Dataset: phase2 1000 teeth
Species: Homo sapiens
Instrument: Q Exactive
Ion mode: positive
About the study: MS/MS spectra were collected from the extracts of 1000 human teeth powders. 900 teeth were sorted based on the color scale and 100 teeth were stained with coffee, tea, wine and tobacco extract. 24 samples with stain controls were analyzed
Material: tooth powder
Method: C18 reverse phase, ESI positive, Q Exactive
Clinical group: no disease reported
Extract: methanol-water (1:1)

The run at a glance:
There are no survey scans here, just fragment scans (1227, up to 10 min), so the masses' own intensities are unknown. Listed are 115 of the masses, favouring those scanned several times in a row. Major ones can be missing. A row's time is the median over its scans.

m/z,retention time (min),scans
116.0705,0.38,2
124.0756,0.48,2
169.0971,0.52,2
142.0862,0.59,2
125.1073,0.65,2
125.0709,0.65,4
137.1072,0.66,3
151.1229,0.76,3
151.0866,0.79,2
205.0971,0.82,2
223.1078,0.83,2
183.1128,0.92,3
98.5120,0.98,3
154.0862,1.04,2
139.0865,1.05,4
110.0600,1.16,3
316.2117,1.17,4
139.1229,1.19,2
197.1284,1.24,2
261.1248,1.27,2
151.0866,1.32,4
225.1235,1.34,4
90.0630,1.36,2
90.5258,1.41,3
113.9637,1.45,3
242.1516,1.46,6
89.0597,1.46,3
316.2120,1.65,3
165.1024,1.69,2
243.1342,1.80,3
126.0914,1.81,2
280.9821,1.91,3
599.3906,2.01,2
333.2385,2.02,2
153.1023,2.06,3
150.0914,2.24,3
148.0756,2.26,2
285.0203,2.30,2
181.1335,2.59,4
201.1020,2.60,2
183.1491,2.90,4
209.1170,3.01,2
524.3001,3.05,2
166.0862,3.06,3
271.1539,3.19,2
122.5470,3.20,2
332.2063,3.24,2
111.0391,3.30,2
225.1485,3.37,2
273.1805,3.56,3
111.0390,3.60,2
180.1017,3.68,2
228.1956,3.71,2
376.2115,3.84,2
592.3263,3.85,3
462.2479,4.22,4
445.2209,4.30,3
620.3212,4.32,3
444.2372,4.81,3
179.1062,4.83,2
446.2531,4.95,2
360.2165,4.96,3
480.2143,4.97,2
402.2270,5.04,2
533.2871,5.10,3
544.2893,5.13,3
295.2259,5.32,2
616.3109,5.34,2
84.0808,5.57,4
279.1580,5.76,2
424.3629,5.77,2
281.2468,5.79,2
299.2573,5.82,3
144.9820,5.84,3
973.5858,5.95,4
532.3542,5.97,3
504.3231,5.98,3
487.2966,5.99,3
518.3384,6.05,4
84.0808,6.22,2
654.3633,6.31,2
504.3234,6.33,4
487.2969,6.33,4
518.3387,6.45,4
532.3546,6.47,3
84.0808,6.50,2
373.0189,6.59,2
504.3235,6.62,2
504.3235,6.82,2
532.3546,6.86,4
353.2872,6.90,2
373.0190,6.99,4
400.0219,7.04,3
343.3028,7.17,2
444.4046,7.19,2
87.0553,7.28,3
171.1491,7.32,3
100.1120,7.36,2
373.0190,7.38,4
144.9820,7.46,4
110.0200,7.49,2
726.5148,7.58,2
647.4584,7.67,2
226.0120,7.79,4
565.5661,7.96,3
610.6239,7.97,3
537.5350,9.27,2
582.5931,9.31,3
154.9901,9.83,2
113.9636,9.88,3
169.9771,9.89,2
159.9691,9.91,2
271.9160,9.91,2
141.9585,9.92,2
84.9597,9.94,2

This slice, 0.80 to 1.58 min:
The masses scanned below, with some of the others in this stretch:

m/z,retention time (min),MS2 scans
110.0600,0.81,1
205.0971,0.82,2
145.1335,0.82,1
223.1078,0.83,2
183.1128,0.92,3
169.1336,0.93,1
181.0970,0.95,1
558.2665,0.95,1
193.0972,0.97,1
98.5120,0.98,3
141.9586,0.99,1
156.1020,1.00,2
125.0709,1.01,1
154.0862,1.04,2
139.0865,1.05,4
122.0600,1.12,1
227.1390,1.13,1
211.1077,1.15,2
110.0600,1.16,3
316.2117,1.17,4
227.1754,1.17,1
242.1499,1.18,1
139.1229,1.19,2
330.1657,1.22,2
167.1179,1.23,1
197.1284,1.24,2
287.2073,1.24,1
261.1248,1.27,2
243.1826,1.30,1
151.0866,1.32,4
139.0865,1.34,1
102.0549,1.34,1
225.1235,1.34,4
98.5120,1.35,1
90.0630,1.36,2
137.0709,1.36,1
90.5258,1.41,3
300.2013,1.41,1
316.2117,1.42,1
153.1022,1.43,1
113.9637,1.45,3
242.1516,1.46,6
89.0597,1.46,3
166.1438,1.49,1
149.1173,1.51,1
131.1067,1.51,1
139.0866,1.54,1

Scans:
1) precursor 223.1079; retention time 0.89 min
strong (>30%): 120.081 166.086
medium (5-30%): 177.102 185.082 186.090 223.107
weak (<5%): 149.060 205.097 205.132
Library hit: Glycyl-L-phenylalanine; C11H14N2O3; [M+H]+; NCC(=O)NC(Cc1ccccc1)C(=O)O.
Annotated peaks: 223.107 C11H15N2O3+ (precursor); 205.097 C11H13N2O2+ (loss of H2O); 177.102 C10H13N2O+ (loss of CH2O2); 166.086 C9H12NO2+ from *NC(Cc1ccccc1)C(=O)O; 149.060 C9H9O2+ from *C(Cc1ccccc1)C(=O)O; 120.081 C8H10N+ phenylalanine immonium

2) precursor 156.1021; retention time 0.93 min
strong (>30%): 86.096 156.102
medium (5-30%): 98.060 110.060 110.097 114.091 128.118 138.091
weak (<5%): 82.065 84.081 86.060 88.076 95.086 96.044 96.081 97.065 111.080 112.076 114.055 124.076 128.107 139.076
Likely formula C8H13NO2 ([M+H]+, ion C8H14NO2+).
Annotated peaks: 156.102 C8H14NO2+ (precursor); 138.091 C8H12NO+ (loss of H2O); 114.091 C6H12NO+ (loss of C2H2O); 110.097 C7H12N+ (loss of CH2O2); 110.060 C6H8NO+ (loss of C2H6O); 98.060 C5H8NO+ (loss of C3H6O); 86.096 C5H12N+ (loss of C3H2O2)

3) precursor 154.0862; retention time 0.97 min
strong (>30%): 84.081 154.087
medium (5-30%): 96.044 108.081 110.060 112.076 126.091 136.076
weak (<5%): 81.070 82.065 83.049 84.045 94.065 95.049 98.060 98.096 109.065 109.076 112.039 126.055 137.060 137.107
Composition C8H12NO2+; not identified further.
Annotated peaks: 154.087 C8H12NO2+ (precursor); 137.060 C8H9O2+ (loss of NH3); 136.076 C8H10NO+ (loss of H2O); 126.091 C7H12NO+ (loss of CO); 126.055 C6H8NO2+ (loss of C2H4); 112.076 C6H10NO+ (loss of C2H2O); 112.039 C5H6NO2+ (loss of C3H6); 110.060 C6H8NO+ (loss of C2H4O); 109.065 C7H9O+ (loss of CH3NO); 108.081 C7H10N+ (loss of CH2O2); 98.096 C6H12N+ (loss of C2O2); 98.060 C5H8NO+ (loss of C3H4O); 96.044 C5H6NO+ (loss of C3H6O); 95.049 C6H7O+ (loss of C2H5NO); 94.065 C6H8N+ (loss of C2H4O2); 84.081 C5H10N+ (loss of C3H2O2); 84.045 C4H6NO+ (loss of C4H6O); 83.049 C5H7O+ (loss of C3H5NO); 82.065 C5H8N+ (loss of C3H4O2); 81.070 C6H9+ (loss of C2H3NO2)

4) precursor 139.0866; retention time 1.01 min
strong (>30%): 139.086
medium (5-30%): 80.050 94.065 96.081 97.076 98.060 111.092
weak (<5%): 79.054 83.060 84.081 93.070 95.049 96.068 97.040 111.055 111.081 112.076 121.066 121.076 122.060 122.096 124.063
Composition C7H11N2O+; not identified further.
Annotated peaks: 139.086 C7H11N2O+ (precursor); 124.063 C6H8N2O+•; 122.060 C7H8NO+ (loss of NH3); 121.076 C7H9N2+ (loss of H2O); 112.076 C6H10NO+ (loss of HCN); 111.092 C6H11N2+ (loss of CO); 111.055 C5H7N2O+ (loss of C2H4); 98.060 C5H8NO+ (loss of C2H3N); 97.076 C5H9N2+ (loss of C2H2O); 97.040 C4H5N2O+ (loss of C3H6); 96.081 C6H10N+ (loss of HNCO); 95.049 C6H7O+ (loss of CH4N2); 94.065 C6H8N+ (loss of CH3NO); 84.081 C5H10N+ (loss of C2HNO); 83.060 C4H7N2+ (loss of C3H4O); 80.050 C5H6N+ (loss of C2H5NO); 79.054 C6H7+ (loss of CH4N2O)

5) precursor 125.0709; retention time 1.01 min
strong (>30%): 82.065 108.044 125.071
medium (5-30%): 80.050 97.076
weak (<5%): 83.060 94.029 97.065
Likely formula C6H8N2O ([M+H]+, ion C6H9N2O+).
Annotated peaks: 125.071 C6H9N2O+ (precursor); 108.044 C6H6NO+ (loss of NH3); 97.076 C5H9N2+ (loss of CO); 94.029 C5H4NO+ (loss of CH5N); 82.065 C5H8N+ (loss of HNCO); 80.050 C5H6N+ (loss of CH3NO)

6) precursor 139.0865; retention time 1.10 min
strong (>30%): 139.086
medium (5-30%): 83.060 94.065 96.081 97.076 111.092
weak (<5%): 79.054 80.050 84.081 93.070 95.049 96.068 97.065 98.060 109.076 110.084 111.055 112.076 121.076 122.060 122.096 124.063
Composition C7H11N2O+; not identified further.
Annotated peaks: 139.086 C7H11N2O+ (precursor); 124.063 C6H8N2O+•; 122.060 C7H8NO+ (loss of NH3); 121.076 C7H9N2+ (loss of H2O); 112.076 C6H10NO+ (loss of HCN); 111.092 C6H11N2+ (loss of CO); 111.055 C5H7N2O+ (loss of C2H4); 109.076 C6H9N2+ (loss of CH2O); 98.060 C5H8NO+ (loss of C2H3N); 97.076 C5H9N2+ (loss of C2H2O); 97.065 C6H9O+ (loss of CH2N2); 96.081 C6H10N+ (loss of HNCO); 95.049 C6H7O+ (loss of CH4N2); 94.065 C6H8N+ (loss of CH3NO); 84.081 C5H10N+ (loss of C2HNO); 83.060 C4H7N2+ (loss of C3H4O); 80.050 C5H6N+ (loss of C2H5NO); 79.054 C6H7+ (loss of CH4N2O)

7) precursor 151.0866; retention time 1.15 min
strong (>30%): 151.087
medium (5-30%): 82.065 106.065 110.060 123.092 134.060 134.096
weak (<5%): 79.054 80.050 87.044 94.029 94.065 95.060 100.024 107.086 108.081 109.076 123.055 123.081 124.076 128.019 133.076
Composition C8H11N2O+; not identified further.
Annotated peaks: 151.087 C8H11N2O+ (precursor); 134.060 C8H8NO+ (loss of NH3); 133.076 C8H9N2+ (loss of H2O); 124.076 C7H10NO+ (loss of HCN); 123.092 C7H11N2+ (loss of CO); 123.055 C6H7N2O+ (loss of C2H4); 110.060 C6H8NO+ (loss of C2H3N); 109.076 C6H9N2+ (loss of C2H2O); 108.081 C7H10N+ (loss of HNCO); 106.065 C7H8N+ (loss of CH3NO); 95.060 C5H7N2+ (loss of C3H4O); 94.065 C6H8N+ (loss of C2H3NO); 94.029 C5H4NO+ (loss of C3H7N); 82.065 C5H8N+ (loss of C3H3NO); 80.050 C5H6N+ (loss of C3H5NO); 79.054 C6H7+ (loss of C2H4N2O)

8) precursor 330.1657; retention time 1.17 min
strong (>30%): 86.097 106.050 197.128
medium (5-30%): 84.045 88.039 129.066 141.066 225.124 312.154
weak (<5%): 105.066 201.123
Composition C14H24N3O6+; not identified further. Likely class: Carboxylic acids and derivatives.
Ranked candidates: Glu-Leu-Ser, CC(C)CC(NC(=O)C(N)CCC(=O)O)C(=O)NC(CO)C(=O)O as [M+H-H2O]+, p=0.12; CC(C)CC(NC(=O)C1CCC(=O)N1)C(=O)NC(CO)C(=O)O as [M+H]+ (in silico), p=0.07; Glu-Ile-Ser, CCC(C)C(NC(=O)C(N)CCC(=O)O)C(=O)NC(CO)C(=O)O as [M+H-H2O]+, p=0.04; none of these, p=0.77
Annotated peaks: 312.154 C14H22N3O5+ (loss of H2O); 225.124 C11H17N2O3+; 197.128 C10H17N2O2+; 141.066 C6H9N2O2+; 129.066 C5H9N2O2+; 106.050 C3H8NO3+; 88.039 C3H6NO2+; 86.097 C5H12N+; 84.045 C4H6NO+

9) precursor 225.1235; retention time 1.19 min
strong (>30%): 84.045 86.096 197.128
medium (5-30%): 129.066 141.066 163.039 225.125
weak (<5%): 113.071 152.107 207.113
Composition C11H17N2O3+; not identified further.
Annotated peaks: 225.125 C11H17N2O3+ (precursor); 197.128 C10H17N2O2+ (loss of CO); 141.066 C6H9N2O2+ (loss of C5H8O); 129.066 C5H9N2O2+ (loss of C6H8O); 86.096 C5H12N+; 84.045 C4H6NO+

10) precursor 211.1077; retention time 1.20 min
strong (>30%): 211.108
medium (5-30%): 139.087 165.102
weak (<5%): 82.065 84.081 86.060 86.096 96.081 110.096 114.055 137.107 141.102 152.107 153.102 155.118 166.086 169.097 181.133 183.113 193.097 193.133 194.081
Composition C10H15N2O3+; not identified further.
Ranked candidates for C10H14N2O3 [M+H]+: Cyclic-Pro-hyp, O=C1C2CC(O)CN2C(=O)C2CCCN12, p=0.11; none of these, p=0.89
Annotated peaks: 211.108 C10H15N2O3+ (precursor); 194.081 C10H12NO3+ (loss of NH3); 193.097 C10H13N2O2+ (loss of H2O); 183.113 C9H15N2O2+ (loss of CO); 169.097 C8H13N2O2+ (loss of C2H2O); 166.086 C9H12NO2+ (loss of CH3NO); 165.102 C9H13N2O+ (loss of CH2O2); 155.118 C8H15N2O+ (loss of C2O2); 153.102 C8H13N2O+ (loss of C2H2O2); 152.107 C9H14NO+ (loss of CHNO2); 141.102 C7H13N2O+ (loss of C3H2O2); 139.087 C7H11N2O+ (loss of C3H4O2); 137.107 C8H13N2+ (loss of C2H2O3); 114.055 C5H8NO2+ (loss of C5H7NO); 110.096 C7H12N+; 96.081 C6H10N+; 86.096 C5H12N+; 86.060 C4H8NO+; 84.081 C5H10N+; 82.065 C5H8N+

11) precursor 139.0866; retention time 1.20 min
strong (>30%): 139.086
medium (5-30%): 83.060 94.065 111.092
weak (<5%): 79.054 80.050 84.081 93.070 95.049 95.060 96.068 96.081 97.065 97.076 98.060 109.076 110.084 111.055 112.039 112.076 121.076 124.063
Composition C7H11N2O+; not identified further.
Annotated peaks: 139.086 C7H11N2O+ (precursor); 121.076 C7H9N2+ (loss of H2O); 111.092 C6H11N2+ (loss of CO); 111.055 C5H7N2O+ (loss of C2H4); 97.076 C5H9N2+ (loss of C2H2O); 96.081 C6H10N+ (loss of HNCO); 94.065 C6H8N+ (loss of CH3NO); 84.081 C5H10N+ (loss of C2HNO); 83.060 C4H7N2+ (loss of C3H4O)

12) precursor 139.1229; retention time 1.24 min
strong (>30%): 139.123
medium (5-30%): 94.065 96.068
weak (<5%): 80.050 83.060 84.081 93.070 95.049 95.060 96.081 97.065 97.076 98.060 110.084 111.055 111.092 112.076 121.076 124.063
Composition C8H15N2+; not identified further.
Annotated peaks: 139.123 C8H15N2+ (precursor); 111.092 C6H11N2+ (loss of C2H4); 97.076 C5H9N2+ (loss of C3H6); 96.081 C6H10N+ (loss of C2H5N); 94.065 C6H8N+ (loss of C2H7N); 83.060 C4H7N2+ (loss of C4H8)

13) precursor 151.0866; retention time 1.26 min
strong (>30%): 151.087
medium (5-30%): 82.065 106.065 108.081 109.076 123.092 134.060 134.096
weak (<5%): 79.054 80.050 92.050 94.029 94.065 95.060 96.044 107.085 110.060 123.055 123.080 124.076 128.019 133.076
Composition C8H11N2O+; not identified further.
Annotated peaks: 151.087 C8H11N2O+ (precursor); 134.060 C8H8NO+ (loss of NH3); 133.076 C8H9N2+ (loss of H2O); 124.076 C7H10NO+ (loss of HCN); 123.092 C7H11N2+ (loss of CO); 123.055 C6H7N2O+ (loss of C2H4); 110.060 C6H8NO+ (loss of C2H3N); 109.076 C6H9N2+ (loss of C2H2O); 108.081 C7H10N+ (loss of HNCO); 106.065 C7H8N+ (loss of CH3NO); 96.044 C5H6NO+ (loss of C3H5N); 95.060 C5H7N2+ (loss of C3H4O); 94.065 C6H8N+ (loss of C2H3NO); 94.029 C5H4NO+ (loss of C3H7N); 92.050 C6H6N+ (loss of C2H5NO); 82.065 C5H8N+ (loss of C3H3NO); 80.050 C5H6N+ (loss of C3H5NO); 79.054 C6H7+ (loss of C2H4N2O)

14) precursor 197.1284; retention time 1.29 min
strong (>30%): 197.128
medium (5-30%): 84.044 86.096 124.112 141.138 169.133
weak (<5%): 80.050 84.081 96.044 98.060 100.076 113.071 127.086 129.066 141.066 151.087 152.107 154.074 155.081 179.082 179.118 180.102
Composition C10H17N2O2+; not identified further.
Annotated peaks: 197.128 C10H17N2O2+ (precursor); 180.102 C10H14NO2+ (loss of NH3); 179.118 C10H15N2O+ (loss of H2O); 169.133 C9H17N2O+ (loss of CO); 155.081 C7H11N2O2+ (loss of C3H6); 152.107 C9H14NO+ (loss of CH3NO); 151.087 C8H11N2O+ (loss of C2H6O); 141.138 C8H17N2+ (loss of C2O2); 141.066 C6H9N2O2+ (loss of C4H8); 129.066 C5H9N2O2+ (loss of C5H8); 124.112 C8H14N+ (loss of C2H3NO2); 113.071 C5H9N2O+ (loss of C5H8O); 100.076 C5H10NO+ (loss of C5H7NO); 98.060 C5H8NO+ (loss of C5H9NO); 96.044 C5H6NO+; 86.096 C5H12N+; 84.044 C4H6NO+

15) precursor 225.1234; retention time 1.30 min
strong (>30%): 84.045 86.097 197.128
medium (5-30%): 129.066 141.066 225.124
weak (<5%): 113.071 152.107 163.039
Composition C11H17N2O3+; not identified further. Likely class: Carboxylic acids and derivatives.
Annotated peaks: 225.124 C11H17N2O3+ (precursor); 197.128 C10H17N2O2+ (loss of CO); 141.066 C6H9N2O2+ (loss of C5H8O); 129.066 C5H9N2O2+ (loss of C6H8O); 86.097 C5H12N+; 84.045 C4H6NO+

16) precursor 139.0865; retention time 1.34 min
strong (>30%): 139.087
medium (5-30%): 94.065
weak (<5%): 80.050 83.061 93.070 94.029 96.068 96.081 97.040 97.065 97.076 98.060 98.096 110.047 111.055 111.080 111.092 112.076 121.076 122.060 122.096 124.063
Likely formula C7H10N2O ([M+H]+, ion C7H11N2O+).
Annotated peaks: 139.087 C7H11N2O+ (precursor); 124.063 C6H8N2O+•; 122.060 C7H8NO+ (loss of NH3); 121.076 C7H9N2+ (loss of H2O); 112.076 C6H10NO+ (loss of HCN); 111.092 C6H11N2+ (loss of CO); 111.055 C5H7N2O+ (loss of C2H4); 110.047 C5H6N2O+•; 98.060 C5H8NO+ (loss of C2H3N); 97.076 C5H9N2+ (loss of C2H2O); 97.065 C6H9O+ (loss of CH2N2); 97.040 C4H5N2O+ (loss of C3H6); 96.081 C6H10N+ (loss of HNCO); 94.065 C6H8N+ (loss of CH3NO); 94.029 C5H4NO+ (loss of C2H7N); 83.061 C4H7N2+ (loss of C3H4O); 80.050 C5H6N+ (loss of C2H5NO)

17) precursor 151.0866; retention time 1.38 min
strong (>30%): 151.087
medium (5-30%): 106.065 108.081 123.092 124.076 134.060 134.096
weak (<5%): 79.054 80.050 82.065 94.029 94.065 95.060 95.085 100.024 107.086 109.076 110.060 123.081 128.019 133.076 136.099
Composition C8H11N2O+; not identified further.
Annotated peaks: 151.087 C8H11N2O+ (precursor); 134.060 C8H8NO+ (loss of NH3); 133.076 C8H9N2+ (loss of H2O); 124.076 C7H10NO+ (loss of HCN); 123.092 C7H11N2+ (loss of CO); 110.060 C6H8NO+ (loss of C2H3N); 109.076 C6H9N2+ (loss of C2H2O); 108.081 C7H10N+ (loss of HNCO); 106.065 C7H8N+ (loss of CH3NO); 95.085 C7H11+ (loss of CN2O); 95.060 C5H7N2+ (loss of C3H4O); 94.065 C6H8N+ (loss of C2H3NO); 94.029 C5H4NO+ (loss of C3H7N); 82.065 C5H8N+ (loss of C3H3NO); 80.050 C5H6N+ (loss of C3H5NO); 79.054 C6H7+ (loss of C2H4N2O)

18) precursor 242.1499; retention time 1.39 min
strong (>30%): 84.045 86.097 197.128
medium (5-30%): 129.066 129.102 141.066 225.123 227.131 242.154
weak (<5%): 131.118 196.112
Composition C11H20N3O3+; not identified further. Likely class: Carboxylic acids and derivatives.
Annotated peaks: 225.123 C11H17N2O3+ (loss of NH3); 197.128 C10H17N2O2+ (loss of CH3NO); 141.066 C6H9N2O2+; 129.102 C6H13N2O+; 129.066 C5H9N2O2+; 86.097 C5H12N+; 84.045 C4H6NO+

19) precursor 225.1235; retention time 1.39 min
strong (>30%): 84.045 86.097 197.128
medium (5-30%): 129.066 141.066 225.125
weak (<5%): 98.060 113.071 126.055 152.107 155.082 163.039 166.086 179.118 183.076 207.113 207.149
Composition C11H17N2O3+; not identified further.
Annotated peaks: 225.125 C11H17N2O3+ (precursor); 207.113 C11H15N2O2+ (loss of H2O); 197.128 C10H17N2O2+ (loss of CO); 141.066 C6H9N2O2+ (loss of C5H8O); 129.066 C5H9N2O2+ (loss of C6H8O); 86.097 C5H12N+; 84.045 C4H6NO+

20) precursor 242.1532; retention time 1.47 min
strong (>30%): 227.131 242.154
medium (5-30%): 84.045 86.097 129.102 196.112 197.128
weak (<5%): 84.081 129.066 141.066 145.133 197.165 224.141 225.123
Composition C16H20NO+; not identified further.
Annotated peaks: 242.154 C16H20NO+ (precursor); 227.131 C15H17NO+•; 196.112 C14H14N+ (loss of C2H6O); 86.097 C5H12N+; 84.045 C4H6NO+

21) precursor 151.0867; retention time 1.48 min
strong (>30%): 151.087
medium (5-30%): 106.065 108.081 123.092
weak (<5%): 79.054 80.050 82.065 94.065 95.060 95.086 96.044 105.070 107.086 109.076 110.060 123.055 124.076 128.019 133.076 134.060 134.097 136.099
Composition C8H11N2O+; not identified further.
Annotated peaks: 151.087 C8H11N2O+ (precursor); 134.060 C8H8NO+ (loss of NH3); 133.076 C8H9N2+ (loss of H2O); 124.076 C7H10NO+ (loss of HCN); 123.092 C7H11N2+ (loss of CO); 123.055 C6H7N2O+ (loss of C2H4); 110.060 C6H8NO+ (loss of C2H3N); 109.076 C6H9N2+ (loss of C2H2O); 108.081 C7H10N+ (loss of HNCO); 106.065 C7H8N+ (loss of CH3NO); 96.044 C5H6NO+ (loss of C3H5N); 95.086 C7H11+ (loss of CN2O); 95.060 C5H7N2+ (loss of C3H4O); 94.065 C6H8N+ (loss of C2H3NO); 82.065 C5H8N+ (loss of C3H3NO); 80.050 C5H6N+ (loss of C3H5NO); 79.054 C6H7+ (loss of C2H4N2O)

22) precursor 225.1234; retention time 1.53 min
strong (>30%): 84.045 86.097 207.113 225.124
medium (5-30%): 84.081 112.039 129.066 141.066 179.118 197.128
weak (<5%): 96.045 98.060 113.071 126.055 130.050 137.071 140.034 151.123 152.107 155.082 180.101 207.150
Composition C11H17N2O3+; not identified further.
Annotated peaks: 225.124 C11H17N2O3+ (precursor); 207.113 C11H15N2O2+ (loss of H2O); 197.128 C10H17N2O2+ (loss of CO); 179.118 C10H15N2O+ (loss of CH2O2); 141.066 C6H9N2O2+ (loss of C5H8O); 129.066 C5H9N2O2+ (loss of C6H8O); 112.039 C5H6NO2+; 86.097 C5H12N+; 84.081 C5H10N+; 84.045 C4H6NO+

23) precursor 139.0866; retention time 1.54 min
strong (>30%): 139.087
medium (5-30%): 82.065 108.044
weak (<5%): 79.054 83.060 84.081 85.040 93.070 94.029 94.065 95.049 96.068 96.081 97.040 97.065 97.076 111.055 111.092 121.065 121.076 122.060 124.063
Composition C7H11N2O+; not identified further.
Annotated peaks: 139.087 C7H11N2O+ (precursor); 122.060 C7H8NO+ (loss of NH3); 121.076 C7H9N2+ (loss of H2O); 111.092 C6H11N2+ (loss of CO); 111.055 C5H7N2O+ (loss of C2H4); 108.044 C6H6NO+ (loss of CH5N); 97.040 C4H5N2O+ (loss of C3H6); 96.081 C6H10N+ (loss of HNCO); 94.065 C6H8N+ (loss of CH3NO); 94.029 C5H4NO+ (loss of C2H7N); 85.040 C3H5N2O+ (loss of C4H6); 83.060 C4H7N2+ (loss of C3H4O); 82.065 C5H8N+ (loss of C2H3NO); 79.054 C6H7+ (loss of CH4N2O)

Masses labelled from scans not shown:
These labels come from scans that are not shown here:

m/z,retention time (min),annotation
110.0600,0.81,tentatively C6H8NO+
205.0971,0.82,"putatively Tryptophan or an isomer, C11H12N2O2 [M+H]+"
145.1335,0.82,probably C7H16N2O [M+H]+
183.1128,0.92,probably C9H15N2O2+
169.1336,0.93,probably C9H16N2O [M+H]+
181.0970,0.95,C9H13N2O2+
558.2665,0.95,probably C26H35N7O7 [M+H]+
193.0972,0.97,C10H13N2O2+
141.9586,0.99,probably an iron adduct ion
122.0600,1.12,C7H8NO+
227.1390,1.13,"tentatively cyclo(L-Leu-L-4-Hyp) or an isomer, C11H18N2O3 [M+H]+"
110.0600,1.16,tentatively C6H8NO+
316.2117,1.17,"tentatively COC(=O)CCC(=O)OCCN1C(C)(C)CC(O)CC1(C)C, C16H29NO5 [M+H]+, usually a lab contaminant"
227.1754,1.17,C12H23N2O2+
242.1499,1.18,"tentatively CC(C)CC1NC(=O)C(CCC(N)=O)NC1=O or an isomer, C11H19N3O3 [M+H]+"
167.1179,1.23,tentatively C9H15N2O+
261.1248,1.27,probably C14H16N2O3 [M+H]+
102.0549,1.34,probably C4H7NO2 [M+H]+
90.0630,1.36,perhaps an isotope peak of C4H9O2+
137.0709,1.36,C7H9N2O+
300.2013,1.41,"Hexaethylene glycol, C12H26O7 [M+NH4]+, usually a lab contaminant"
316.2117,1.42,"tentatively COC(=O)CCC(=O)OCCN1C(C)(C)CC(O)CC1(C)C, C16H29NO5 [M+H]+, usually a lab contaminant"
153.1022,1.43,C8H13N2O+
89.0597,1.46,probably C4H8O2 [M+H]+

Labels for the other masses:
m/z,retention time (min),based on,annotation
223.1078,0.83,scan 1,"putatively Glycyl-L-phenylalanine, C11H14N2O3 [M+H]+"
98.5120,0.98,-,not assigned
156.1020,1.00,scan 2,probably C8H13NO2 [M+H]+
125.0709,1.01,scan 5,probably C6H8N2O [M+H]+
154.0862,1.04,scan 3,C8H12NO2+
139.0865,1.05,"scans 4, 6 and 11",C7H11N2O+
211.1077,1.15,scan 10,C10H15N2O3+
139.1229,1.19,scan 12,C8H15N2+
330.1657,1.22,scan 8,C14H24N3O6+
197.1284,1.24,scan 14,C10H17N2O2+
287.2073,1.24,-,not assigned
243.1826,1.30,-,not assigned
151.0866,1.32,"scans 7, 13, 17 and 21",C8H11N2O+
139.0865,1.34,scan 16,probably C7H10N2O [M+H]+
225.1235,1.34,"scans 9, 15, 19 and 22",C11H17N2O3+
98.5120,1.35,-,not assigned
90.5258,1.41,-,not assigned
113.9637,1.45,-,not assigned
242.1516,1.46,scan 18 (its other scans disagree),C11H20N3O3+
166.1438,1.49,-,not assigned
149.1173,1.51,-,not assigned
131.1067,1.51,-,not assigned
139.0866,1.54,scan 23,C7H11N2O+